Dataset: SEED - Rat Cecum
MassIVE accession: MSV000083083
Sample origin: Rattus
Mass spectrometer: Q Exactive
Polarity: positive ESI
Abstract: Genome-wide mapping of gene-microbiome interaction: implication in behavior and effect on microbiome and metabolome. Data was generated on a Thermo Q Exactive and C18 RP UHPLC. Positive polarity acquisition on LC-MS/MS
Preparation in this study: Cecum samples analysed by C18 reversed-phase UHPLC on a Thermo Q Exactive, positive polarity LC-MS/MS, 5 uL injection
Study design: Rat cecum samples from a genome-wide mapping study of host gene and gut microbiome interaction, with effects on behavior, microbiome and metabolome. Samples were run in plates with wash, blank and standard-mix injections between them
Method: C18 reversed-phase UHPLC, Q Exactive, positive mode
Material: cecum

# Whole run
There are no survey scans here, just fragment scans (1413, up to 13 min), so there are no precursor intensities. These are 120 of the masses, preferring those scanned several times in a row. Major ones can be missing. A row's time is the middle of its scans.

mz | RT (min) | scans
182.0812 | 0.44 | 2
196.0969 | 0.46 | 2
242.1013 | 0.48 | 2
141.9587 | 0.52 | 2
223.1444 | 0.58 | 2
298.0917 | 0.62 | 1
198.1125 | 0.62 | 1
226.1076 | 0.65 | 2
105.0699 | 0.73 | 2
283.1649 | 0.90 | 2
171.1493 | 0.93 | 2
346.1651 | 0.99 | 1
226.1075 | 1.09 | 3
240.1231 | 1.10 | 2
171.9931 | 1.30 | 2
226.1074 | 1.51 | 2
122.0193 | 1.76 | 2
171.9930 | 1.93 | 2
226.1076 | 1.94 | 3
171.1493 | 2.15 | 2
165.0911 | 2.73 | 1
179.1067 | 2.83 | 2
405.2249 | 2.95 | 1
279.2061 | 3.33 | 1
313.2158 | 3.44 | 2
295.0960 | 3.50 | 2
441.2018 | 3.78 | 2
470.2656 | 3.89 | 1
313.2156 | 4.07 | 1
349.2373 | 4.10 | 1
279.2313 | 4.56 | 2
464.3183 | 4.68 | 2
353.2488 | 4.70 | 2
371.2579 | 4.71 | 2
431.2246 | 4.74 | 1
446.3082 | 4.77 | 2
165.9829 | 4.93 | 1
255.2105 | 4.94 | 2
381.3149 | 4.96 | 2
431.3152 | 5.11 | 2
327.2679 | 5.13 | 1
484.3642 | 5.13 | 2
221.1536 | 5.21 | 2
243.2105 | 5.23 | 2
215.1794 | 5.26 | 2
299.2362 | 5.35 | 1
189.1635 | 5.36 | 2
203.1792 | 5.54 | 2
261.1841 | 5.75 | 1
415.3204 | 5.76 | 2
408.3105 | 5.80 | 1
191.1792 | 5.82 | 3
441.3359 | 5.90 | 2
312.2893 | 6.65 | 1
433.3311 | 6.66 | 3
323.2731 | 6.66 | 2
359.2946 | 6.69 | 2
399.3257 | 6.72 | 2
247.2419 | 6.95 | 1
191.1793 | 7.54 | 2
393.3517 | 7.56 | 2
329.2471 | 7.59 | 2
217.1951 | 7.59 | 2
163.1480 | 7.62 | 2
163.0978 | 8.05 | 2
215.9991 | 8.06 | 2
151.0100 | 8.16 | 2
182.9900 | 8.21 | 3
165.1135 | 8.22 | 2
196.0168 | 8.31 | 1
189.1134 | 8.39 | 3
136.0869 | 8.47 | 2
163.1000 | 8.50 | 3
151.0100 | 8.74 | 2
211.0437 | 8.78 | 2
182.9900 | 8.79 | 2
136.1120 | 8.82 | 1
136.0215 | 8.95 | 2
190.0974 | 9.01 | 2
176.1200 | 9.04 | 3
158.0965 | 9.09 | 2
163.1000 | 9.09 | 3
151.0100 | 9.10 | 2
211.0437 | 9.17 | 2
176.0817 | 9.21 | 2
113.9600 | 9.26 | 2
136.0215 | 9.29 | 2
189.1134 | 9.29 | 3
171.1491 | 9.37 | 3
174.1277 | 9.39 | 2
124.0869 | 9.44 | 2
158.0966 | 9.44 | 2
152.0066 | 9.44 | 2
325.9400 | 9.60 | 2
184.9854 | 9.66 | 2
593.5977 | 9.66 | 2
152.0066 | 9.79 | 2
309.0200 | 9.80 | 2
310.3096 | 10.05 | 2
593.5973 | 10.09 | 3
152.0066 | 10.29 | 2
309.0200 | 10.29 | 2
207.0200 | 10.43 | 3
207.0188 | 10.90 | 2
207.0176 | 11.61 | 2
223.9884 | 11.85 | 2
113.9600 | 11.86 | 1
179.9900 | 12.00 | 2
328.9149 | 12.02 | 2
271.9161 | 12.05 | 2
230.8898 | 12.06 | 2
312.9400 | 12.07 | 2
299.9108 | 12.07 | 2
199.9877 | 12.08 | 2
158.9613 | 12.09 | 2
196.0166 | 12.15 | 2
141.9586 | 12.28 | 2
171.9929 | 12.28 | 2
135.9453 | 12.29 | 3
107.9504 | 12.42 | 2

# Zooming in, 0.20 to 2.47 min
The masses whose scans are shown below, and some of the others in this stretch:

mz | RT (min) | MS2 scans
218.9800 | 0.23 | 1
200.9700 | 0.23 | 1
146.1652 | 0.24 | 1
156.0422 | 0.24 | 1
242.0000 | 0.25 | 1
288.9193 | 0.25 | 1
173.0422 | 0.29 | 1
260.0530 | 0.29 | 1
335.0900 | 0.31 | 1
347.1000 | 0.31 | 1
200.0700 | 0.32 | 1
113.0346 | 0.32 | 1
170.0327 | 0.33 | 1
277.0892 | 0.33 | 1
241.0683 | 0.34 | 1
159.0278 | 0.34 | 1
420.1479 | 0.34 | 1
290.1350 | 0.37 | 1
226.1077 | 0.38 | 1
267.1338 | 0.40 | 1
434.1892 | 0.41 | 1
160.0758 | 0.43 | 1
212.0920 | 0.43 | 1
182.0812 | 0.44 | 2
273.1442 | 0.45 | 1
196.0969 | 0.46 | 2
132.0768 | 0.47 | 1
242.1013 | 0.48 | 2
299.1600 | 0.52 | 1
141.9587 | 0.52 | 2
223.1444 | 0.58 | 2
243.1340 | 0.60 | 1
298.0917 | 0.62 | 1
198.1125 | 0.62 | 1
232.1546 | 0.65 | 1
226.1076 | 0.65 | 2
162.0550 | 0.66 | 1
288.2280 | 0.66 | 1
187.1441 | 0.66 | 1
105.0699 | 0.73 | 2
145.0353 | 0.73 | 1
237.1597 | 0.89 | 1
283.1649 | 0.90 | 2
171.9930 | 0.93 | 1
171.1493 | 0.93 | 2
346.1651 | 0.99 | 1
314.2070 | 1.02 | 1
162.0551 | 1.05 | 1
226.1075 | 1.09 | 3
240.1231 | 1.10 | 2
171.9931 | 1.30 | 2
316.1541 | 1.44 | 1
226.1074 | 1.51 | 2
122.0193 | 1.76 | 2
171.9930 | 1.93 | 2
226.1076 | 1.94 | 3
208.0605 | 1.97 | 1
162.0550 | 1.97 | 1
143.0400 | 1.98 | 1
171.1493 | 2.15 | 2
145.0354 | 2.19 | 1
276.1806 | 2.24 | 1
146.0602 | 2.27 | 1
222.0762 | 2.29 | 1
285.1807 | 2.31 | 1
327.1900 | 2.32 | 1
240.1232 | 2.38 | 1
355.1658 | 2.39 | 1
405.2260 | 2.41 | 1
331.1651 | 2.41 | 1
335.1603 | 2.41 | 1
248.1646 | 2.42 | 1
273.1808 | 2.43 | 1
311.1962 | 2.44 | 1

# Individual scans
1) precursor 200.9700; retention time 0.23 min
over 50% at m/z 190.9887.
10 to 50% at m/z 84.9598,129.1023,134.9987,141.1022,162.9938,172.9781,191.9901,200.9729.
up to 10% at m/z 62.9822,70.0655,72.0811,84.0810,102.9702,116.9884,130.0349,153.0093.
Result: No confident match or formula.

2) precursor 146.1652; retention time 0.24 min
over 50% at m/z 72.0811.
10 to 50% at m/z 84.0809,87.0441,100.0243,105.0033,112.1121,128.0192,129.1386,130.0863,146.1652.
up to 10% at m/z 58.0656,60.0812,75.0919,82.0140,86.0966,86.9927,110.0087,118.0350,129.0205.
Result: Likely spermidine, NCCCCNCCCN (C7H19N3, [M+H]+). Some main peaks are unassigned, so the spectrum may be mixed.

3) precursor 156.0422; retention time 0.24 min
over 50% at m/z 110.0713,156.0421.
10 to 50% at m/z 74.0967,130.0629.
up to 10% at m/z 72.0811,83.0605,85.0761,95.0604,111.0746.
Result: Reads as inorganic or metal-containing ion. This scan alone may not settle the call. Estimated probability 0.78.

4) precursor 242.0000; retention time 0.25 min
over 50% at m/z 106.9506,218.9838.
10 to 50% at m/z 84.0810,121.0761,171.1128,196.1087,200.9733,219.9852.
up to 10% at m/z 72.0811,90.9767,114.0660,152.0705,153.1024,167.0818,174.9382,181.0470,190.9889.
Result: Reads as inorganic or metal-containing ion. This scan alone may not settle the call. Estimated probability 0.77.

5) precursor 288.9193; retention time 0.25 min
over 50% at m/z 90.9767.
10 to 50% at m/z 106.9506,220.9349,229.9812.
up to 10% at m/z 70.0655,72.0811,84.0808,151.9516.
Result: Reads as inorganic or metal-containing ion. Estimated probability 0.80.

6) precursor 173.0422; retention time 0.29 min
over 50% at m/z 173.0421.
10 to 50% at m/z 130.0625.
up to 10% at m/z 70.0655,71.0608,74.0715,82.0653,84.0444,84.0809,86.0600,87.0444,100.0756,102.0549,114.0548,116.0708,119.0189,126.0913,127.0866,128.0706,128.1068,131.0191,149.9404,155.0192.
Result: Fragments with one fitting formula: 87.0444 C4H7O2+.

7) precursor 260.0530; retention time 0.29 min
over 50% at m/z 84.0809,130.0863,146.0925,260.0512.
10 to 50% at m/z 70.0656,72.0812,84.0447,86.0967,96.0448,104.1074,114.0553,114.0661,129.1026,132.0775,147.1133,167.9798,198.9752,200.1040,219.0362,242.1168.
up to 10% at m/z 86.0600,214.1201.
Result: Tentative composition C11H11NNaO5+. This ion alone may not settle the call.

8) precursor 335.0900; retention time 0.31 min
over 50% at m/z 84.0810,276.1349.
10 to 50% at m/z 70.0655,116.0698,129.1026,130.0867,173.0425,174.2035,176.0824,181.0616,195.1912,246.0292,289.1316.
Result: Fragments with one fitting formula: 130.0867 C6H12NO2+, 129.1026 C6H13N2O+, 84.0810 C5H10N+, 70.0655 C4H8N+. Commonly read as 84.0810 (lysine or pipecolate immonium), 70.0655 (proline immonium), though other structures fit.

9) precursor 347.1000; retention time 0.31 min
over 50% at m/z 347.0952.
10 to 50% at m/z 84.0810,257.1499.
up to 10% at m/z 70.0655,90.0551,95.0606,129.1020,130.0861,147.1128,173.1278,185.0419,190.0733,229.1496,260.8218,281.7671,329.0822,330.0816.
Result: Fragments with one fitting formula: 147.1128 C6H15N2O2+, 130.0861 C6H12NO2+, 129.1020 C6H13N2O+, 95.0606 C5H7N2+, 90.0551 C3H8NO2+, 84.0810 C5H10N+, 70.0655 C4H8N+. Commonly read as 84.0810 (lysine or pipecolate immonium), 70.0655 (proline immonium), though other structures fit.

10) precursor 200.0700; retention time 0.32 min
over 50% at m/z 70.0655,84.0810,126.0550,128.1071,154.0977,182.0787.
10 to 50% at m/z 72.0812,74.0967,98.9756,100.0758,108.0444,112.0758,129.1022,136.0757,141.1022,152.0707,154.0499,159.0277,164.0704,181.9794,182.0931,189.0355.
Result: Fragments with one fitting formula: 152.0707 C8H10NO2+, 136.0757 C8H10NO+, 126.0550 C6H8NO2+, 112.0758 C6H10NO+, 108.0444 C6H6NO+, 74.0967 C4H12N+, 72.0812 C4H10N+, 70.0655 C4H8N+. Commonly read as 136.0757 (tyrosine immonium), 70.0655 (proline immonium), though other structures fit. Tentative formulas, best first: C12H10NO2+ 0.40.

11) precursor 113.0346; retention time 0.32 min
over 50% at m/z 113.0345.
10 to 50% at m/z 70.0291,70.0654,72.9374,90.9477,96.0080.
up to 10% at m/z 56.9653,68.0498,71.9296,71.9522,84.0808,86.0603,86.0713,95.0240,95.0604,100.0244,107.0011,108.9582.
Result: Likely Uracil, O=c1cc[nH]c(=O)[nH]1 (C4H4N2O2, [M+H]+).

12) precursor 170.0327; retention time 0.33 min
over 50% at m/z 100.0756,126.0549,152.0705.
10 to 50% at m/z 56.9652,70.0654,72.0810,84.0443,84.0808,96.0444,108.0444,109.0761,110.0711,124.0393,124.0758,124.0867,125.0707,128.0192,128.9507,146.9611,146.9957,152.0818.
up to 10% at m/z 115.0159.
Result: Reads as inorganic or metal-containing ion. This scan alone may not settle the call. Estimated probability 0.78.

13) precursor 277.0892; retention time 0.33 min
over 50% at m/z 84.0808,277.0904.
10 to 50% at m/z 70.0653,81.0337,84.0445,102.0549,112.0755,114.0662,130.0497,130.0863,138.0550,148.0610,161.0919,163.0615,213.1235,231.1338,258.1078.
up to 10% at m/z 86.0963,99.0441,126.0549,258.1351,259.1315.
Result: Fragments with one fitting formula: 161.0919 C6H13N2O3+, 138.0550 C7H8NO2+, 130.0863 C6H12NO2+, 130.0497 C5H8NO3+, 126.0549 C6H8NO2+, 114.0662 C4H8N3O+, 112.0755 C6H10NO+, 102.0549 C4H8NO2+, 99.0441 C5H7O2+, 86.0963 C5H12N+, 84.0808 C5H10N+, 84.0445 C4H6NO+, 81.0337 C5H5O+, 70.0653 C4H8N+. Commonly read as 84.0808 (lysine or pipecolate immonium), 84.0445 (glutamate or glutamine fragment), 70.0653 (proline immonium), though other structures fit.

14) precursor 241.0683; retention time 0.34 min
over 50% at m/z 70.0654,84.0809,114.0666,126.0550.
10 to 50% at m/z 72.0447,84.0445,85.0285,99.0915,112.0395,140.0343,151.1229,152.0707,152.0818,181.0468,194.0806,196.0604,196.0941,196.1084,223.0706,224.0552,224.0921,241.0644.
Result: Losses from the precursor: C2H4O2 to 181.0468. Fragments with one fitting formula: 112.0395 C5H6NO2+, 85.0285 C4H5O2+, 84.0445 C4H6NO+, 72.0447 C3H6NO+, 70.0654 C4H8N+. Commonly read as 84.0445 (glutamate or glutamine fragment), 70.0654 (proline immonium), though other structures fit.

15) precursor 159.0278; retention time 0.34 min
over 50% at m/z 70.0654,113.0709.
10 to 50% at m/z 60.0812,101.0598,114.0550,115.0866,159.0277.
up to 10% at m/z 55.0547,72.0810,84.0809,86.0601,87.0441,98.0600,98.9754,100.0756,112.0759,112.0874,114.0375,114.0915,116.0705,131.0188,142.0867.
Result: Tentative composition C5H4N4NaO+. May be an in-source fragment. Some main peaks are unassigned, so the spectrum may be mixed.

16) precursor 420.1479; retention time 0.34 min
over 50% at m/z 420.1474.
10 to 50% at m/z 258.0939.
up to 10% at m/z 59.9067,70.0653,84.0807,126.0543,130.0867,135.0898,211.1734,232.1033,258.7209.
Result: Tentative composition C15H27NNaO11+. Estimated probability 0.60.
Peak assignments:
70.0653 = C4H8N+
84.0807 = C5H10N+
126.0543 = C6H8NO2+
130.0867 = C6H12NO2+
258.0939 = C9H17NNaO6+
420.1474 = precursor

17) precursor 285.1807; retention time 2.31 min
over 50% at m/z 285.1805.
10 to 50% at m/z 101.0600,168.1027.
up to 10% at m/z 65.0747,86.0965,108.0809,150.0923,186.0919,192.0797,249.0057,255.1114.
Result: C14H25N2O4+; most likely C14H24N2O4 as [M+H]+. No structure assigned. This scan alone may not settle the call. Estimated probability 0.76.
Peak assignments:
86.0965 = C5H12N+
101.0600 = C5H9O2+
108.0809 = C7H10N+
150.0923 = C9H12NO+
168.1027 = C9H14NO2+
186.0919 = C12H12NO+
285.1805 = precursor

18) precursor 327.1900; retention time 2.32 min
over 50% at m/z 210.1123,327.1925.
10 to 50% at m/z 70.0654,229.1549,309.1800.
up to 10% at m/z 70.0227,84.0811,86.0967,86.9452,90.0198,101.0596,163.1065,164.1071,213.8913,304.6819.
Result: Losses from the precursor: H2O to 309.1800. Tentative formulas, best first: C16H27N2O5+ 0.69. If right, neutral C16H26N2O5, [M+H]+. Assuming C16H27N2O5+: fragment formulas: 309.1800 C16H25N2O4+, 229.1549 C11H21N2O3+, 210.1123 C11H16NO3+, 164.1071 C10H14NO+, 101.0596 C5H9O2+, 86.0967 C5H12N+, 84.0811 C5H10N+, 70.0654 C4H8N+.

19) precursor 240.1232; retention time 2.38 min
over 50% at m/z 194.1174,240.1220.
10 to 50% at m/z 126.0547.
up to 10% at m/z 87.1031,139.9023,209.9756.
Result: C12H18NO4+; most likely C12H17NO4 as [M+H]+. No structure assigned. Estimated probability 0.71. Class: Carboxylic acids and derivatives.
Peak assignments:
126.0547 = C6H8NO2+
194.1174 = C11H16NO2+ (loss of CH2O2)
240.1220 = precursor

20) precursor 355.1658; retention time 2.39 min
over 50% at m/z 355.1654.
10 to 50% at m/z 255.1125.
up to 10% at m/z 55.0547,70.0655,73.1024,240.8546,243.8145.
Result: Tentative composition C20H23N2O4+. This ion alone may not settle the call. Estimated probability 0.58.
Peak assignments:
55.0547 = C4H7+
70.0655 = C4H8N+
255.1125 = C15H15N2O2+
355.1654 = precursor

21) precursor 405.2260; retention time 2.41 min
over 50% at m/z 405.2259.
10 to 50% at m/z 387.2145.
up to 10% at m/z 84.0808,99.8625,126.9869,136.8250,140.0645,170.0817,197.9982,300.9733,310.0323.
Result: Losses from the precursor: H2O to 387.2145. Fragments with one fitting formula: 170.0817 C8H12NO3+, 84.0808 C5H10N+. Commonly read as 84.0808 (lysine or pipecolate immonium), though other structures fit.

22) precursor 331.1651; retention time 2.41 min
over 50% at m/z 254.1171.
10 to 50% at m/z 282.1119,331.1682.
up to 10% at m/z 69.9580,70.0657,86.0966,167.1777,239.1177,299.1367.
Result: Tentative composition C18H23N2O4+. Estimated probability 0.62.
Peak assignments:
70.0657 = C4H8N+
86.0966 = C5H12N+
239.1177 = C15H15N2O+ (loss of C3H8O3)
254.1171 = C16H16NO2+ (loss of C2H7NO2)
282.1119 = C17H16NO3+
331.1682 = precursor

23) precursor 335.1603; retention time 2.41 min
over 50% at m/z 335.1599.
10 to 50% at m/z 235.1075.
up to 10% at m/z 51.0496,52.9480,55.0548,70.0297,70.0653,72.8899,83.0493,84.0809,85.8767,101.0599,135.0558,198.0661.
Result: Tentative composition C17H23N2O5+. This scan alone may not settle the call. Estimated probability 0.73.
Possible structures for C17H22N2O5 [M+H]+ (probability):
tert-butyl 2-(4-nitrobenzoyl)piperidine-1-carboxylate, CC(C)(C)OC(=O)N1CCCCC1C(=O)c1ccc([N+](=O)[O-])cc1, p=0.15
something else, p=0.85
Peak assignments:
55.0548 = C4H7+
70.0297 = C3H4NO+
70.0653 = C4H8N+
83.0493 = C5H7O+
84.0809 = C5H10N+
101.0599 = C5H9O2+
135.0558 = C7H7N2O+
235.1075 = C12H15N2O3+
335.1599 = precursor

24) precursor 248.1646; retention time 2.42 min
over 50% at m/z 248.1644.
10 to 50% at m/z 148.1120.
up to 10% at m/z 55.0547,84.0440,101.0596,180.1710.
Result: C15H22NO2+; most likely C15H21NO2 as [M+H]+. No structure assigned. Estimated probability 0.88.
Peak assignments:
55.0547 = C4H7+
84.0440 = C4H6NO+
101.0596 = C5H9O2+
148.1120 = C10H14N+
248.1644 = precursor

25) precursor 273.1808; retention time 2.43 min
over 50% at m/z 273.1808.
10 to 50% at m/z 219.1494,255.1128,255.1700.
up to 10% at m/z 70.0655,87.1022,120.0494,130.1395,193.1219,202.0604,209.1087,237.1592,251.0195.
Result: Tentative composition C13H25N2O4+.

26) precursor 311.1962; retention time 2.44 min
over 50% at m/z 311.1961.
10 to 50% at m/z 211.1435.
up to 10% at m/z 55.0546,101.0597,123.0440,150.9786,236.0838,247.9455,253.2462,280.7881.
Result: C16H27N2O4+; most likely C16H26N2O4 as [M+H]+. No structure assigned. Estimated probability 0.79.
Peak assignments:
55.0546 = C4H7+
101.0597 = C5H9O2+
123.0440 = C7H7O2+
211.1435 = C11H19N2O2+
311.1961 = precursor

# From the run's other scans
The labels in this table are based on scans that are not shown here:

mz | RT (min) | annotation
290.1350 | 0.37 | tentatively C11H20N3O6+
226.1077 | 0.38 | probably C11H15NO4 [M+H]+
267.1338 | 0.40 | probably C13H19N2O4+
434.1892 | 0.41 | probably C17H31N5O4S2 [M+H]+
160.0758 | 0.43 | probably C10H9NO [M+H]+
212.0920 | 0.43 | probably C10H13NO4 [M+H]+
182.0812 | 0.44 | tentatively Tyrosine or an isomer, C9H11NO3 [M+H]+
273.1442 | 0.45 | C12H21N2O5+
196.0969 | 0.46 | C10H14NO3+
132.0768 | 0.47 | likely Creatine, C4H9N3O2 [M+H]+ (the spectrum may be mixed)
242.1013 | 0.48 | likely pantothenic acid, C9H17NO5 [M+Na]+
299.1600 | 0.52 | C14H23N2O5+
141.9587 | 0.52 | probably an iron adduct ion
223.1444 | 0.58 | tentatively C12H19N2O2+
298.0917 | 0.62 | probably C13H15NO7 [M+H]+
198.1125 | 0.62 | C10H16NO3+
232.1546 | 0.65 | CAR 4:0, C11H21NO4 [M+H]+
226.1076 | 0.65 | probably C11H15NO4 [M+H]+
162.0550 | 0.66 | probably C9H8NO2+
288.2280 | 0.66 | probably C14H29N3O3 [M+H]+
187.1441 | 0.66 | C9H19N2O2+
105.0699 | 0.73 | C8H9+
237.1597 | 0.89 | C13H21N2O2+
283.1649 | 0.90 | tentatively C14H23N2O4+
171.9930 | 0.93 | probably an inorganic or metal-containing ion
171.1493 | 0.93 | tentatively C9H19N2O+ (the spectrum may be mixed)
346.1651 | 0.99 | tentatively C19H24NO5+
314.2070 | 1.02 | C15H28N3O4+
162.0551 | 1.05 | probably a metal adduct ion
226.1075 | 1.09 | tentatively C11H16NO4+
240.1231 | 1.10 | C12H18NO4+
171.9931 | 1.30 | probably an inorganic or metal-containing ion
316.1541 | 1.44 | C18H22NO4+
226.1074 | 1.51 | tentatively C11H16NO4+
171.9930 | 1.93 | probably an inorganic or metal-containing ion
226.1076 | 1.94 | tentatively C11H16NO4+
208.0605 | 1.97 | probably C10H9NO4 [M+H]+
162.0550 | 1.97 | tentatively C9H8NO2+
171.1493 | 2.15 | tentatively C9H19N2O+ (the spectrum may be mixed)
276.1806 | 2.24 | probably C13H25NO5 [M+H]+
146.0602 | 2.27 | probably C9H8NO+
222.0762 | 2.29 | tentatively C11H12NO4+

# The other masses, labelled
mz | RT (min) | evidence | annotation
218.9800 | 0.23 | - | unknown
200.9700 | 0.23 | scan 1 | unknown
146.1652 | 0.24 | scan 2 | likely spermidine, C7H19N3 [M+H]+ (the spectrum may be mixed)
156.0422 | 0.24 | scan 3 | probably an inorganic or metal-containing ion
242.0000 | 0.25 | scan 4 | probably an inorganic or metal-containing ion
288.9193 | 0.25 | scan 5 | probably an inorganic or metal-containing ion
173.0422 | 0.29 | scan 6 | unknown
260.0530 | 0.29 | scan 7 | tentatively C11H11NNaO5+
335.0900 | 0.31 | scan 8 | unknown
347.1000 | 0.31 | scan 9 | unknown
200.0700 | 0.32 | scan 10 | unknown
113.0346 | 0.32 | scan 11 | likely Uracil, C4H4N2O2 [M+H]+
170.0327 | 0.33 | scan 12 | probably an inorganic or metal-containing ion
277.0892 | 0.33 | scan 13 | unknown
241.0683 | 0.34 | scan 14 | unknown
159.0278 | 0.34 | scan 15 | tentatively C5H4N4NaO+ (the spectrum may be mixed)
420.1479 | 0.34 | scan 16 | tentatively C15H27NNaO11+
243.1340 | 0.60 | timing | probably [M+NH4]+ of the molecule that gives 226.1076 (C11H15NO4)
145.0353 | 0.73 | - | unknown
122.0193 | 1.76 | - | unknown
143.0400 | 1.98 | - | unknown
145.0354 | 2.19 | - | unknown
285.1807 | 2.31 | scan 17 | probably C14H24N2O4 [M+H]+
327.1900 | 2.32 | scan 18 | unknown
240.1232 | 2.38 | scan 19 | probably C12H17NO4 [M+H]+
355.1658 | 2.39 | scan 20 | tentatively C20H23N2O4+
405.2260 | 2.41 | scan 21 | unknown
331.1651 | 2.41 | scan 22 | tentatively C18H23N2O4+
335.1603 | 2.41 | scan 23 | tentatively C17H23N2O5+
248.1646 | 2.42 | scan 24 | probably C15H21NO2 [M+H]+
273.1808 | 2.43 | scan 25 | tentatively C13H25N2O4+
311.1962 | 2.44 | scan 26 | probably C16H26N2O4 [M+H]+

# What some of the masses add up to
- At 0.65 min, 2 masses probably come from one molecule, C11H15NO4: 226.1076 [M+H]+ and 243.1340 [M+NH4]+.